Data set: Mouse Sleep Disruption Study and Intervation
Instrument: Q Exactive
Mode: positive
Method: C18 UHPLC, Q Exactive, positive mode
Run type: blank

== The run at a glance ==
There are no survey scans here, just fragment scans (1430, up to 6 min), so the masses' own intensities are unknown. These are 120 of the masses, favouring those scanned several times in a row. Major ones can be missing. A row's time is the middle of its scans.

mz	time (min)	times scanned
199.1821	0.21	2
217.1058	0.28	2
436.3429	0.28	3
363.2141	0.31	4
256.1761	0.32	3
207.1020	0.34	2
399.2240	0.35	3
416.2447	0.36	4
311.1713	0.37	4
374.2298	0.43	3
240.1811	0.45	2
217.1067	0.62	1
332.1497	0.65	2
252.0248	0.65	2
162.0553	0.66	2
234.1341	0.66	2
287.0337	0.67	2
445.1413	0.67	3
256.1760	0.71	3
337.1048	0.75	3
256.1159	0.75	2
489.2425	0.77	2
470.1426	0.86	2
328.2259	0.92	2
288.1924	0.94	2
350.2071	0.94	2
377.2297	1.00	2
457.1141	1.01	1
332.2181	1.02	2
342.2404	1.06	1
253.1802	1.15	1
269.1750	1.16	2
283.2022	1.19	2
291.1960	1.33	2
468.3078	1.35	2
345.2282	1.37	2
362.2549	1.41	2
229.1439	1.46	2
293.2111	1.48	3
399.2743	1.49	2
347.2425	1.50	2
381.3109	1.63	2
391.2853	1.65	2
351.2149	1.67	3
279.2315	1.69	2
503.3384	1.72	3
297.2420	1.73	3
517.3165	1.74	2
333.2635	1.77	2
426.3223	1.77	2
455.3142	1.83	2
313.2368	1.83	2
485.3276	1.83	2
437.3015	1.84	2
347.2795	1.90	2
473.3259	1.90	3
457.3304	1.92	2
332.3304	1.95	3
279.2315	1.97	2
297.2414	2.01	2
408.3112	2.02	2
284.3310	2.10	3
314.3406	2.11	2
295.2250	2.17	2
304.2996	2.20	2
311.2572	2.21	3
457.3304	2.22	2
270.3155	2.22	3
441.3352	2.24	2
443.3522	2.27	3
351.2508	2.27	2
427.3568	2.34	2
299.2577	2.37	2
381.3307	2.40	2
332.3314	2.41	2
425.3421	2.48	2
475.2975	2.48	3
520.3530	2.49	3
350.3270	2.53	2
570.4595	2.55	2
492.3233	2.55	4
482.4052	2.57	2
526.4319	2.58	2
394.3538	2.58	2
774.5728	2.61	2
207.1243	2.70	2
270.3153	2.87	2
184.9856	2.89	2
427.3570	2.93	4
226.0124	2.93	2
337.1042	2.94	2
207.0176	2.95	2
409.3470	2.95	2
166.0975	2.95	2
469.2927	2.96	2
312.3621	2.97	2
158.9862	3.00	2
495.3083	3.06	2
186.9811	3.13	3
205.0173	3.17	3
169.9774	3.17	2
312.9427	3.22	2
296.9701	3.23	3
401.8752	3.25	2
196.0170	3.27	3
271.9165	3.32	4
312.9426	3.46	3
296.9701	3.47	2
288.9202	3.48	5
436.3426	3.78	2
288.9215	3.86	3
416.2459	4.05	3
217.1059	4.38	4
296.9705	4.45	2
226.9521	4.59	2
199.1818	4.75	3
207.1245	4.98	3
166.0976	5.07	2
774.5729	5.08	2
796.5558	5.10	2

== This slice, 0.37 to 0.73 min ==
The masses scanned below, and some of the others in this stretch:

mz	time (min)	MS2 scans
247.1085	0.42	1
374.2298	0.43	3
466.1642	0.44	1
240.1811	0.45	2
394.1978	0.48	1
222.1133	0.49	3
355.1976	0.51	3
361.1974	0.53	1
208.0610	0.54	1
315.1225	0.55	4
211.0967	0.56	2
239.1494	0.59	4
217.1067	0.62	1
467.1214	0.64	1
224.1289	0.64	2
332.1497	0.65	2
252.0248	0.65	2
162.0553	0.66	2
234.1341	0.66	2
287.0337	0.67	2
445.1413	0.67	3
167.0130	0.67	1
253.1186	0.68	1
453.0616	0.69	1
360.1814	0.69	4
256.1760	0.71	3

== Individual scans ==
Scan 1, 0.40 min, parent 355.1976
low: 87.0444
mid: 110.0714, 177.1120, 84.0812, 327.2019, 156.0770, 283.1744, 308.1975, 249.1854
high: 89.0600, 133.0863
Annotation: Best ion formula, uncertain: C15H31O9+. This scan alone may not settle the call.
Assigned peaks:
  m/z 89.0600 C4H9O2+
  m/z 133.0863 C6H13O3+
  m/z 177.1120 C8H17O4+
  m/z 283.1744 C12H27O7+ (C3H4O2 lost)
  m/z 327.2019 C14H31O8+ (CO lost)
Candidates for C15H30O9 [M+H]+, with the chance of each:
  O=COCCOCCOCCOCCOCCOCCOCCO (in silico), p=0.14
  none of these, p=0.86

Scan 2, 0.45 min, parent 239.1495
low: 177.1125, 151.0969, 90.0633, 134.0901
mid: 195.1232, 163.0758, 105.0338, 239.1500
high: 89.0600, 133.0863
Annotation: [M+H]+ of C10H22O6; best candidate, uncertain: pentaethylene glycol, OCCOCCOCCOCCOCCO. Likely class: Organooxygen compounds.
Assigned peaks:
  m/z 89.0600 C4H9O2+
  m/z 105.0338 C7H5O+
  m/z 133.0863 C6H13O3+
  m/z 151.0969 C6H15O4+ (C4H8O2 lost)
  m/z 177.1125 C8H17O4+ (C2H6O2 lost)
  m/z 195.1232 C8H19O5+ (C2H4O lost)
  m/z 239.1500 precursor
Candidates for C10H22O6 [M+H]+, with the chance of each:
  pentaethylene glycol, OCCOCCOCCOCCOCCO, p=0.57
  none of these, p=0.43

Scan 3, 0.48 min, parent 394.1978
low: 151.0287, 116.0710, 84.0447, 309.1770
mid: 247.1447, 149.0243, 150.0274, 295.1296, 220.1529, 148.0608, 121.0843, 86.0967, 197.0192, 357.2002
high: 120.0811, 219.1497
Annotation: Tentatively Val-Phe-Glu, CC(C)C(N)C(=O)NC(Cc1ccccc1)C(=O)NC(CCC(=O)O)C(=O)O or a related isomer (C19H27N3O6, [M+H]+). Likely class: Polypeptides.
Assigned peaks:
  m/z 86.0967 C5H12N+
  m/z 120.0811 C8H10N+
  m/z 148.0608 C5H10NO4+
  m/z 149.0243 C8H5O3+
  m/z 197.0192 C7H5N2O5+
  m/z 219.1497 C13H19N2O+
  m/z 247.1447 C14H19N2O2+
  m/z 295.1296 C14H19N2O5+ (C5H9NO lost)

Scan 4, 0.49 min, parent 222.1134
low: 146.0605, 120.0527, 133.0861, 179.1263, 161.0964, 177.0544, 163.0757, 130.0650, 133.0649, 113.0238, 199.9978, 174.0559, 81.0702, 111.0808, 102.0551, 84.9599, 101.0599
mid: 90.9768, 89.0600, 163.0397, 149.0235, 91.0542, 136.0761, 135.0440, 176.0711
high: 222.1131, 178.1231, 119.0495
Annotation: Best ion formula, uncertain: C12H16NO3+.
Assigned peaks:
  m/z 81.0702 C6H9+
  m/z 91.0542 C7H7+
  m/z 113.0238 C5H5O3+
  m/z 119.0495 C8H7O+
  m/z 130.0650 C9H8N+ (C3H8O3 lost)
  m/z 133.0649 C9H9O+ (C3H7NO2 lost)
  m/z 135.0440 C8H7O2+ (C4H9NO lost)
  m/z 136.0761 C8H10NO+ (C4H6O2 lost)
  m/z 146.0605 C9H8NO+ (C3H8O2 lost)
  m/z 149.0235 C8H5O3+ (C4H11N lost)
  m/z 161.0964 C11H13O+ (CH3NO2 lost)
  m/z 163.0397 C9H7O3+ (C3H9N lost)
  m/z 163.0757 C10H11O2+ (C2H5NO lost)
  m/z 174.0559 C10H8NO2+
  m/z 176.0711 C10H10NO2+ (C2H6O lost)
  m/z 177.0544 C10H9O3+ (C2H7N lost)
  m/z 178.1231 C11H16NO+ (CO2 lost)
  m/z 222.1131 precursor

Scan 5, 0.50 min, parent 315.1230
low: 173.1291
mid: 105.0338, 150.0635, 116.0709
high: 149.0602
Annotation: [M+H]+ of C18H18O5, probably Diethylene glycol dibenzoate, O=C(OCCOCCOC(=O)c1ccccc1)c1ccccc1. This scan alone may not settle the call.
Assigned peaks:
  m/z 105.0338 C7H5O+ benzoyl
  m/z 149.0602 C9H9O2+ (*CCOC(=O)c1ccccc1)
Candidates for C18H18O5 [M+H]+, with the chance of each:
  Diethylene glycol dibenzoate, O=C(OCCOCCOC(=O)c1ccccc1)c1ccccc1, p=0.77
  none of these, p=0.23

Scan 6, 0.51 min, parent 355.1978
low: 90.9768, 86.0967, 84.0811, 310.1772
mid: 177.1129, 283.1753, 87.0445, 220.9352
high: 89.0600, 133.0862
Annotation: Ion C15H31O9+, likely [M+H]+ of C15H30O9; structure open. This scan alone may not settle the call.
Assigned peaks:
  m/z 87.0445 C4H7O2+
  m/z 89.0600 C4H9O2+
  m/z 133.0862 C6H13O3+
  m/z 177.1129 C8H17O4+
  m/z 283.1753 C12H27O7+ (C3H4O2 lost)
Candidates for C15H30O9 [M+H]+, with the chance of each:
  O=COCCOCCOCCOCCOCCOCCOCCO (in silico), p=0.16
  none of these, p=0.84

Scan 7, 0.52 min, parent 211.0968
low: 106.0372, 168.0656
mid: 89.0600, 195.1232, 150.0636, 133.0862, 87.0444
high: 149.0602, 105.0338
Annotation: [M+H]+ of C11H14O4, probably 2-(2-Hydroxyethoxy)ethyl benzoate, O=C(OCCOCCO)c1ccccc1. Likely class: Benzene and substituted derivatives.
Assigned peaks:
  m/z 87.0444 C4H7O2+
  m/z 89.0600 C4H9O2+ (*CCOCCO)
  m/z 105.0338 C7H5O+ benzoyl
  m/z 149.0602 C9H9O2+ (*CCOC(=O)c1ccccc1)
Candidates for C11H14O4 [M+H]+, with the chance of each:
  2-(2-Hydroxyethoxy)ethyl benzoate, O=C(OCCOCCO)c1ccccc1, p=0.73
  none of these, p=0.27

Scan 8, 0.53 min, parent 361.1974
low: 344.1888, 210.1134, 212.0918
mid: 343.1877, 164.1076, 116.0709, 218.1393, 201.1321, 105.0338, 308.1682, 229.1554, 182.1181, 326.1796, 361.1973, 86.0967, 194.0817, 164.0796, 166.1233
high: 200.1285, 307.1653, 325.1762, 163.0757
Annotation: Ion C16H29N2O7+, likely [M+H]+ of C16H28N2O7; structure open.
Assigned peaks:
  m/z 86.0967 C5H12N+
  m/z 105.0338 C7H5O+
  m/z 116.0709 C5H10NO2+
  m/z 163.0757 C10H11O2+
  m/z 164.1076 C10H14NO+
  m/z 166.1233 C10H16NO+
  m/z 182.1181 C10H16NO2+
  m/z 194.0817 C10H12NO3+
  m/z 200.1285 C10H18NO3+
  m/z 210.1134 C11H16NO3+
  m/z 218.1393 C10H20NO4+
  m/z 229.1554 C11H21N2O3+
  m/z 307.1653 C16H23N2O4+ (3 H2O lost)
  m/z 325.1762 C16H25N2O5+ (2 H2O lost)
  m/z 343.1877 C16H27N2O6+ (H2O lost)
  m/z 361.1973 precursor

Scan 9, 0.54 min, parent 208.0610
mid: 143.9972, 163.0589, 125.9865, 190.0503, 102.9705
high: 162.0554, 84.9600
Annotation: Ion C10H10NO4+, likely [M+H]+ of C10H9NO4; structure open.
Assigned peaks:
  m/z 162.0554 C9H8NO2+ (CH2O2 lost)
  m/z 190.0503 C10H8NO3+ (H2O lost)

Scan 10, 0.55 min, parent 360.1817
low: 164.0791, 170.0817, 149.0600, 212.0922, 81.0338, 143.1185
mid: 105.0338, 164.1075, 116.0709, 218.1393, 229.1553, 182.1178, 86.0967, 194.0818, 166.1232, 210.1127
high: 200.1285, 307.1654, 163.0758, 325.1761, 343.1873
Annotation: Best ion formula, uncertain: C20H26NO5+. This scan alone may not settle the call.
Assigned peaks:
  m/z 105.0338 C7H5O+
  m/z 149.0600 C9H9O2+
  m/z 163.0758 C10H11O2+
  m/z 164.1075 C10H14NO+
  m/z 166.1232 C10H16NO+
  m/z 170.0817 C8H12NO3+
  m/z 182.1178 C10H16NO2+
  m/z 194.0818 C10H12NO3+
  m/z 200.1285 C10H18NO3+
  m/z 210.1127 C11H16NO3+
  m/z 218.1393 C10H20NO4+

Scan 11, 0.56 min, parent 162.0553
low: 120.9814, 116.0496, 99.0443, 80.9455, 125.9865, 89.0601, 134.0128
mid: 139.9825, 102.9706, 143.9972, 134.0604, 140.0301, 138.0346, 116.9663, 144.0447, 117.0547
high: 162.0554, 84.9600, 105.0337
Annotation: Best ion formula, uncertain: C9H8NO2+.

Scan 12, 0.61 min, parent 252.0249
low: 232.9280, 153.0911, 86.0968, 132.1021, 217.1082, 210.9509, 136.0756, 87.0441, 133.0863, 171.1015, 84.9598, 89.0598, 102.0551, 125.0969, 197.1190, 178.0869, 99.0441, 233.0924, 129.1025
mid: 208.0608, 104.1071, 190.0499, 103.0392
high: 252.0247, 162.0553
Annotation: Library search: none. No formula scored well.

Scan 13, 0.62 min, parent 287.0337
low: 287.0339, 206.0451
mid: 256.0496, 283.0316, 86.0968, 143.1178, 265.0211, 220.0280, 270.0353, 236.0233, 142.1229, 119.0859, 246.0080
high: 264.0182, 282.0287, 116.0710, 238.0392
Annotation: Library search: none. No formula scored well. Low-mass fragments fit 119.0859 C9H11+, 86.0968 C5H12N+.

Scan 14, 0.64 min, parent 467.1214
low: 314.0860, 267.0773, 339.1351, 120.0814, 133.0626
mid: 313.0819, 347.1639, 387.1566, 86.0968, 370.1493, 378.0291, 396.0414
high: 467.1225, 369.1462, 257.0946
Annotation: Ion C15H29N2NaO9PS+, likely [M+Na]+ of C15H29N2O9PS; structure open. Likely class: Carboxylic acids and derivatives. Another ion of the same compound would help confirm this.
Assigned peaks:
  m/z 86.0968 C5H12N+
  m/z 120.0814 C8H10N+
  m/z 133.0626 C7H10NaO+
  m/z 347.1639 C13H28N2NaO5S+
  m/z 369.1462 C15H26N2NaO5S+ (H3PO4 lost)
  m/z 387.1566 C15H28N2NaO6S+ (HPO3 lost)
  m/z 467.1225 precursor

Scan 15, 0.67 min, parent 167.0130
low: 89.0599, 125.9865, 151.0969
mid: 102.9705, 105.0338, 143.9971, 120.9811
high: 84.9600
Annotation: Likely inorganic or metal-containing ion.

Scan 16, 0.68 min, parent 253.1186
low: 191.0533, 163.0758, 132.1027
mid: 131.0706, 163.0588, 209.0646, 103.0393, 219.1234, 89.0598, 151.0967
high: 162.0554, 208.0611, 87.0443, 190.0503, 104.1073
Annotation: Ion C12H17N2O4+, likely [M+NH4]+ of C12H13NO4; structure open.
Assigned peaks:
  m/z 87.0443 C4H7O2+
  m/z 89.0598 C4H9O2+
  m/z 103.0393 C4H7O3+
  m/z 131.0706 C6H11O3+
  m/z 132.1027 C6H14NO2+
  m/z 162.0554 C9H8NO2+ (C3H9NO2 lost)
  m/z 163.0758 C10H11O2+ (C2H6N2O2 lost)
  m/z 190.0503 C10H8NO3+
  m/z 208.0611 C10H10NO4+ (C2H7N lost)

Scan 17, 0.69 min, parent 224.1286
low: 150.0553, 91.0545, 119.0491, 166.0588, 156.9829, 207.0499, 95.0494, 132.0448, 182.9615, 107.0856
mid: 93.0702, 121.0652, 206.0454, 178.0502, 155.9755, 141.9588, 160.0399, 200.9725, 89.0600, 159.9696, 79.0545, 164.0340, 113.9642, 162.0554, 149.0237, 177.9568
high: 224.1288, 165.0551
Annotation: Best ion formula, uncertain: C12H18NO3+.
Assigned peaks:
  m/z 79.0545 C6H7+
  m/z 91.0545 C7H7+
  m/z 93.0702 C7H9+
  m/z 95.0494 C6H7O+
  m/z 107.0856 C8H11+
  m/z 119.0491 C8H7O+
  m/z 121.0652 C8H9O+
  m/z 150.0553 C8H8NO2+ (C4H10O lost)
  m/z 162.0554 C9H8NO2+
  m/z 165.0551 C9H9O3+ (C3H9N lost)
  m/z 224.1288 precursor

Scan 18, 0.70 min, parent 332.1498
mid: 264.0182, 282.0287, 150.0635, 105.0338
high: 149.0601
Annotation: Best ion formula, uncertain: C18H22NO5+. Another ion of the same compound would help confirm this.
Assigned peaks:
  m/z 105.0338 C7H5O+
  m/z 149.0601 C9H9O2+

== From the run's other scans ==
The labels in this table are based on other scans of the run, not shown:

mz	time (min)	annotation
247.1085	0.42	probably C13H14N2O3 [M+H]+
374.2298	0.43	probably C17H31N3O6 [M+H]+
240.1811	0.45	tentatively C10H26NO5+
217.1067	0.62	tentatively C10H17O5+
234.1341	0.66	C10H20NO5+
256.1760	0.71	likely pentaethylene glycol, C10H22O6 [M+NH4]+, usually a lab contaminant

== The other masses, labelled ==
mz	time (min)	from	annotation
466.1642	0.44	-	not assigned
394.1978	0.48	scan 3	tentatively Val-Phe-Glu or an isomer, C19H27N3O6 [M+H]+
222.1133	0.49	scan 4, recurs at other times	tentatively C12H16NO3+ (perhaps background, or a peak's tail)
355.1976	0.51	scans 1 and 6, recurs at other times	probably C15H30O9 [M+H]+ (perhaps background, or a peak's tail)
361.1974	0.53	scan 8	probably C16H28N2O7 [M+H]+
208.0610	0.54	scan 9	probably C10H9NO4 [M+H]+
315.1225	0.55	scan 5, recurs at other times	likely Diethylene glycol dibenzoate, C18H18O5 [M+H]+, usually a lab contaminant (perhaps background, or a peak's tail)
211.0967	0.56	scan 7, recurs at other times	likely 2-(2-Hydroxyethoxy)ethyl benzoate, C11H14O4 [M+H]+, usually a lab contaminant (perhaps background, or a peak's tail)
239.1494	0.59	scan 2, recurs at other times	tentatively pentaethylene glycol, C10H22O6 [M+H]+, usually a lab contaminant (perhaps background, or a peak's tail)
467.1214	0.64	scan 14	probably C15H29N2O9PS [M+Na]+
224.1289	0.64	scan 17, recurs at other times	tentatively C12H18NO3+ (perhaps background, or a peak's tail)
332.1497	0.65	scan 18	tentatively C18H22NO5+
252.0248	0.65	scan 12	not assigned
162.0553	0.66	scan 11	tentatively C9H8NO2+
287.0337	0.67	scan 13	not assigned
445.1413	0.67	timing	probably [M+H]+ of the molecule that gives 467.1214 (C15H29N2O9PS)
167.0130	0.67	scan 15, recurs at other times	probably an inorganic or metal-containing ion (perhaps background, or a peak's tail)
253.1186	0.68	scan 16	probably C12H13NO4 [M+NH4]+
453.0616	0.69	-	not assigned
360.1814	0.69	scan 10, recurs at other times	tentatively C20H26NO5+ (perhaps background, or a peak's tail)

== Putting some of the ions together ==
- At 0.64 min, 2 masses probably come from one molecule, C15H29N2O9PS: 467.1214 [M+Na]+ and 445.1413 [M+H]+.